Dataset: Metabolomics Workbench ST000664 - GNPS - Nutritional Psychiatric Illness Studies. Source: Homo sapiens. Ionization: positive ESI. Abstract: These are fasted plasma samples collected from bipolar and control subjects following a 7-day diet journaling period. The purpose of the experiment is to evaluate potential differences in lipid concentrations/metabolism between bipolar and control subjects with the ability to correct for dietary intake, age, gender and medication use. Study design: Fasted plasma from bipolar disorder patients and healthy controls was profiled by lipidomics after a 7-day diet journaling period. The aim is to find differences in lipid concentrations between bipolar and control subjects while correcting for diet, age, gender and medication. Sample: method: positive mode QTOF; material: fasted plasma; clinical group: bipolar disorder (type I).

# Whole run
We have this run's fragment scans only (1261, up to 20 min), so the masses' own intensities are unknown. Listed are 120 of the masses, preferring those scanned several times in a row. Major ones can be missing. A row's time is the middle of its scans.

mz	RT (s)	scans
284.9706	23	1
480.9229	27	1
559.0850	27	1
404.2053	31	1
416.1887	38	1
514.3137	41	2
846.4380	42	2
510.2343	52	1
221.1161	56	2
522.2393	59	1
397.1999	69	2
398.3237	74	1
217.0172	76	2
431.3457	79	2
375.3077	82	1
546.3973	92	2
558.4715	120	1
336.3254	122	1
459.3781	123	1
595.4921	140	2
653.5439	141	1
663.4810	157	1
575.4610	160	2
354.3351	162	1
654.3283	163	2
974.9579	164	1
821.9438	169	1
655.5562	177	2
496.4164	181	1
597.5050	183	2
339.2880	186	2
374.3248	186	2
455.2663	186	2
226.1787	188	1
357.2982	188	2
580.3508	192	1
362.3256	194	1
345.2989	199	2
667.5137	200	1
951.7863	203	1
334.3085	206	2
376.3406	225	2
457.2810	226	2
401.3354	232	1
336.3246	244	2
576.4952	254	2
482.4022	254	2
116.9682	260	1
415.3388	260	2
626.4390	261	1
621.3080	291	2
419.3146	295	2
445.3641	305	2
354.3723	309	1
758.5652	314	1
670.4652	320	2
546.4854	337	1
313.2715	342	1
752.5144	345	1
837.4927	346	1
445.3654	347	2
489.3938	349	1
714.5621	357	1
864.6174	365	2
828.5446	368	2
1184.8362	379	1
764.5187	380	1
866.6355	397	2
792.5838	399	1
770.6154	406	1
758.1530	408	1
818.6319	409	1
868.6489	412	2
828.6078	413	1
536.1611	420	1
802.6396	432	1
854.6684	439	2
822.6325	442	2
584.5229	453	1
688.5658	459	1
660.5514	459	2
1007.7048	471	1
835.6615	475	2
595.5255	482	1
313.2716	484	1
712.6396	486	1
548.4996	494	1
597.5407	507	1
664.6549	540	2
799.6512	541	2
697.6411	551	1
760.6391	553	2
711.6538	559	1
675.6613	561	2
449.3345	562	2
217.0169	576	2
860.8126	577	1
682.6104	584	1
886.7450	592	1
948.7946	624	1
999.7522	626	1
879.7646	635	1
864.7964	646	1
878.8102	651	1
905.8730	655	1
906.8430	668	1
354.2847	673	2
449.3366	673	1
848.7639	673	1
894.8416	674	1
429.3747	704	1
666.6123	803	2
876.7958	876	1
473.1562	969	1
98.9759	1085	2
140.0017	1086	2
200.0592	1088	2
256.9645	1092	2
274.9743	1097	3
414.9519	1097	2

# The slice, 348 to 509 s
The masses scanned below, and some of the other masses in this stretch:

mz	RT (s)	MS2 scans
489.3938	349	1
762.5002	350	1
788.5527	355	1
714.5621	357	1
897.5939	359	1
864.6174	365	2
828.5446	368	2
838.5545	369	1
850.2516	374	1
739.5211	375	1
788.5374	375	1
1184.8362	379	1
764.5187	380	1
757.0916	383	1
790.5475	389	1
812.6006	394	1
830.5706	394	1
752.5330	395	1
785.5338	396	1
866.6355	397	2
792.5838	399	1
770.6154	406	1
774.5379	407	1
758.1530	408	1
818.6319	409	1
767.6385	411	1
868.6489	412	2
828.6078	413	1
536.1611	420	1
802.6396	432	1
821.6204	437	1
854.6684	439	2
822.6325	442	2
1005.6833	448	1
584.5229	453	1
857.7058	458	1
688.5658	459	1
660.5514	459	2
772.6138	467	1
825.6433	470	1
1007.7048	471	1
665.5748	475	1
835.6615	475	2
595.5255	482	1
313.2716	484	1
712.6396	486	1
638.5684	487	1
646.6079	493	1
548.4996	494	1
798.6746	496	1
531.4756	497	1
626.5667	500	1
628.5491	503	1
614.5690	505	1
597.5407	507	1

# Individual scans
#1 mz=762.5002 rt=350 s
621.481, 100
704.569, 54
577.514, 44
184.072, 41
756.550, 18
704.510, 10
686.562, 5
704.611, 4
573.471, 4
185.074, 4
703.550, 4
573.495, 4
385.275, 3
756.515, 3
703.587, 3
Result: Ion formula C43H73NO8P+; adduct and structure open. Class: Glycerophospholipids.
Assigned peaks: 184.072 C5H15NO4P+

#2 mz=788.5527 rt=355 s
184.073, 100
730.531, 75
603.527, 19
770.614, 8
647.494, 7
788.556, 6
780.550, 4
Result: [M+H]+ of PC O-38:8, C46H78NO7P (rule-based lipid annotation).
Assigned peaks: 788.556 C46H79NO7P+ precursor; 730.531 C44H75O6P+•; 184.073 C5H15NO4P+

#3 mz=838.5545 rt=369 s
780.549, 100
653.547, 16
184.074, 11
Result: Likely the lipid PS 40:5 (C46H80NO10P, [M+H]+).
Assigned peaks: 780.549 C44H79NO8P+ (loss of C2H2O2); 184.074 C5H15NO4P+

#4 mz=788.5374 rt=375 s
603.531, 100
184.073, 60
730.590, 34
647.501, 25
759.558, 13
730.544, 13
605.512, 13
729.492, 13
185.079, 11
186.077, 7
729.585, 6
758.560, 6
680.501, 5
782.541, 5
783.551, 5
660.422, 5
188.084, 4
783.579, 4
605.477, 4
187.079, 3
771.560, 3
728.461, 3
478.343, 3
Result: phosphatidylserine; PS 36:2; C42H78NO10P; [M+H]+.
Assigned peaks: 729.492 C39H72NO9P+•; 680.501 C39H71NO6P+ (loss of C3H8O4); 660.422 C34H63NO9P+ (loss of C8H16O); 647.501 C36H72O7P+ (loss of C6H7NO3); 605.512 C38H69O5+ (loss of C4H10NO5P)

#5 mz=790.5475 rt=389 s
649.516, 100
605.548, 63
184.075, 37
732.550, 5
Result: Tentative composition C40H82NNaO10P+. This ion alone may not settle the call.
Assigned peaks: 649.516 C36H74O7P+ (loss of C4H8NNaO3); 184.075 C12H10NO+

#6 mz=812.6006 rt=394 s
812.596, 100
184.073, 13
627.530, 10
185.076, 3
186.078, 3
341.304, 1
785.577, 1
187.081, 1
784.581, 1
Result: Likely the lipid PC 38:4 (C46H84NO8P, [M+H]+). The selected precursor is its M+2 isotope peak.

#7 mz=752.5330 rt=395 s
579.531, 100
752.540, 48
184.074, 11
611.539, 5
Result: Ion formula C41H80KNO6P+; adduct and structure open. This ion alone may not settle the call.

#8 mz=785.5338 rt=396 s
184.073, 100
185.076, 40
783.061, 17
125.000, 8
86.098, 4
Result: Tentative composition C42H78N2O9P+.
Assigned peaks: 184.073 C5H15NO4P+; 125.000 C2H6O4P+

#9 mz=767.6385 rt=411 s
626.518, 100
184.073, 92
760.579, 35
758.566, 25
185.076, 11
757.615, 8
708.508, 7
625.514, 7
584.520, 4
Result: Likely the lipid SM 40:2;O2 (C45H89N2O6P, [M+H-H2O]+).
Assigned peaks: 184.073 C5H15NO4P+

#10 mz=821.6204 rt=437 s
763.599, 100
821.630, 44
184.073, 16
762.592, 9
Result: Likely the lipid PC O-40:6 (C48H86NO7P, [M+H]+). The selected precursor is its M+1 isotope peak.

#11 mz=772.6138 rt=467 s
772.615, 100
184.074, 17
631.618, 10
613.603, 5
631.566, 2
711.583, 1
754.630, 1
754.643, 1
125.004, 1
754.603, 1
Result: [M+H]+ of PC O-36:2, C44H86NO7P (rule-based lipid annotation).
Assigned peaks: 772.615 C44H87NO7P+ precursor; 631.618 C39H84O3P+ (loss of C5H3NO4); 631.566 C41H75O4+; 184.074 C5H15NO4P+

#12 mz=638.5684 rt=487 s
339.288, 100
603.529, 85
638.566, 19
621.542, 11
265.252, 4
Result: [M+NH4]+ of DG 18:1_18:1, C39H72O5 (rule-based lipid annotation).
Assigned peaks: 638.566 C39H76NO5+ precursor; 621.542 C39H73O5+ (loss of NH3); 339.288 C21H39O3+

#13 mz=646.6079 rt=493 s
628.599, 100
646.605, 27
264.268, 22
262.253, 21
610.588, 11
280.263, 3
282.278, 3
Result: Ion C42H80NO3+, likely [M+H]+ of C42H79NO3; structure open. Class: Sphingolipids.
Assigned peaks: 628.599 C42H78NO2+ (loss of H2O); 264.268 C18H34N+; 262.253 C18H32N+

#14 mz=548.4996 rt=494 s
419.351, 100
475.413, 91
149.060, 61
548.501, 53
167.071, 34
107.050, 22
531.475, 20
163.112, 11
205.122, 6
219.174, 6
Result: Ion formula C35H66NO3+; adduct and structure open. Class: Fatty Acyls.
Assigned peaks: 548.501 C35H66NO3+ precursor; 531.475 C35H63O3+ (loss of NH3); 475.413 C31H55O3+ (loss of C4H11N); 419.351 C27H47O3+ (loss of C8H19N); 219.174 C15H23O+; 205.122 C13H17O2+; 167.071 C9H11O3+; 163.112 C11H15O+; 149.060 C9H9O2+; 107.050 C7H7O+

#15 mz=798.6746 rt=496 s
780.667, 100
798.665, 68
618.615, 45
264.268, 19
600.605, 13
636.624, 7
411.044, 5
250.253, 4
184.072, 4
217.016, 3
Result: Formula only (level 4): C47H91NO8, [M+H]+.
Assigned peaks: 780.667 C47H90NO7+ (loss of H2O); 618.615 C41H80NO2+ (loss of C6H12O6); 600.605 C41H78NO+ (loss of C6H14O7); 264.268 C18H34N+

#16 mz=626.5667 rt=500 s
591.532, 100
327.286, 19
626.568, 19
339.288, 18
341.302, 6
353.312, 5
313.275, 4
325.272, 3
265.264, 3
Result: Ion C38H76NO5+, likely [M+NH4]+ of C38H72O5; structure open.
Assigned peaks: 626.568 C38H76NO5+ precursor; 591.532 C38H71O4+ (loss of H2O + NH3); 339.288 C21H39O3+; 313.275 C19H37O3+

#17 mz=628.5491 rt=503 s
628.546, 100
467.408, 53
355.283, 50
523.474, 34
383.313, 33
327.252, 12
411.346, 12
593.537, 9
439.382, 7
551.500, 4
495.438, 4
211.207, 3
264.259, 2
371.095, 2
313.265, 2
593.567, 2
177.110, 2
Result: Lipid: TG 34:0 (C37H70O6, [M+NH4]+).
Assigned peaks: 628.546 C37H74NO6+ precursor; 523.474 C33H63O4+ (loss of C4H11NO2); 495.438 C31H59O4+ (loss of C6H15NO2); 467.408 C29H55O4+ (loss of C8H19NO2); 439.382 C27H51O4+ (loss of C10H23NO2); 411.346 C25H47O4+; 355.283 C21H39O4+; 327.252 C19H35O4+; 211.207 C14H27O+

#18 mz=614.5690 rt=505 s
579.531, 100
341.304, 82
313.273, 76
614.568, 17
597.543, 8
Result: Fragments are those of a diacylglycerol. Mass fits DG 16:0_18:0, C37H72O5, as [M+NH4]+. The spectrum gives chain length, not branching or attachment site.
Assigned peaks: 614.568 C37H76NO5+ precursor; 597.543 C37H73O5+ (loss of NH3); 341.304 C21H41O3+; 313.273 C19H37O3+

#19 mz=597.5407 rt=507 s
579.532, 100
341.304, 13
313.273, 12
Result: Appears at about the same time as scan 18, and together they fit one molecule, C37H72O5, as [M+NH4]+ there and [M+H]+ here. The ion is then C37H73O5+.
Assigned peaks: 579.532 C37H71O4+ (loss of H2O); 341.304 C21H41O3+; 313.273 C19H37O3+

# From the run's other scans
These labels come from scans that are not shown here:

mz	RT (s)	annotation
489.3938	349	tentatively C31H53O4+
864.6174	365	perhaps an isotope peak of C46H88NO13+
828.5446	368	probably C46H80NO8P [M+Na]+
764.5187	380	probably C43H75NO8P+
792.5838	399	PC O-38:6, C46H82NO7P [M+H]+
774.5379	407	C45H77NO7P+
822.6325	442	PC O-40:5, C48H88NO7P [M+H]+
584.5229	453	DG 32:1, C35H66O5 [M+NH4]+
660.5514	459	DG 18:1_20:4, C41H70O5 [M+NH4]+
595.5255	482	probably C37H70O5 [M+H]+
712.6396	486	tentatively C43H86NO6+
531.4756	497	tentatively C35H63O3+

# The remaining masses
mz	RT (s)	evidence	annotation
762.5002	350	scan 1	C43H73NO8P+
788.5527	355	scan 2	PC O-38:8, C46H78NO7P [M+H]+
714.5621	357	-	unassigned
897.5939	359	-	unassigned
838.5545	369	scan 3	likely PS 40:5, C46H80NO10P [M+H]+
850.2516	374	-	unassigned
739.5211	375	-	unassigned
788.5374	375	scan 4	PS 36:2, C42H78NO10P [M+H]+
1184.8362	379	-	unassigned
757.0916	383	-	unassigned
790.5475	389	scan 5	tentatively C40H82NNaO10P+
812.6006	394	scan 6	perhaps an isotope peak of C46H85NO8P+
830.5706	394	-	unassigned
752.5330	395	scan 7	probably C41H80KNO6P+
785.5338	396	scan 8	tentatively C42H78N2O9P+
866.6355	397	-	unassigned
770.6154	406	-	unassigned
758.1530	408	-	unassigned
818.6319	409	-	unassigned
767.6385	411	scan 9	likely SM 40:2;O2, C45H89N2O6P [M+H-H2O]+
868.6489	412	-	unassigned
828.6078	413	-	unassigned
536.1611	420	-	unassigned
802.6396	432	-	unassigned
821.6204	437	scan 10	perhaps an isotope peak of C48H87NO7P+
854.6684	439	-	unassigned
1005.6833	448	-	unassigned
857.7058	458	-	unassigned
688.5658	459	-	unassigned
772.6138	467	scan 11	PC O-36:2, C44H86NO7P [M+H]+
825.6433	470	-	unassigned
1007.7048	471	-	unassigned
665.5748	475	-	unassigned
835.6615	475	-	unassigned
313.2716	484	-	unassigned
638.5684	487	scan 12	DG 18:1_18:1, C39H72O5 [M+NH4]+
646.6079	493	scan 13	probably C42H79NO3 [M+H]+
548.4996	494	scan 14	C35H66NO3+
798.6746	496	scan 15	probably C47H91NO8 [M+H]+
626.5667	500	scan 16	probably C38H72O5 [M+NH4]+
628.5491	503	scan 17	TG 34:0, C37H70O6 [M+NH4]+
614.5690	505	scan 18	DG 16:0_18:0, C37H72O5 [M+NH4]+
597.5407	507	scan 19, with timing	probably [M+H]+ of the molecule that gives 614.5690 (DG 16:0_18:0)

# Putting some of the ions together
- At 505 s, 2 masses probably come from one molecule, DG 16:0_18:0 (C37H72O5): 614.5690 [M+NH4]+ and 597.5407 [M+H]+.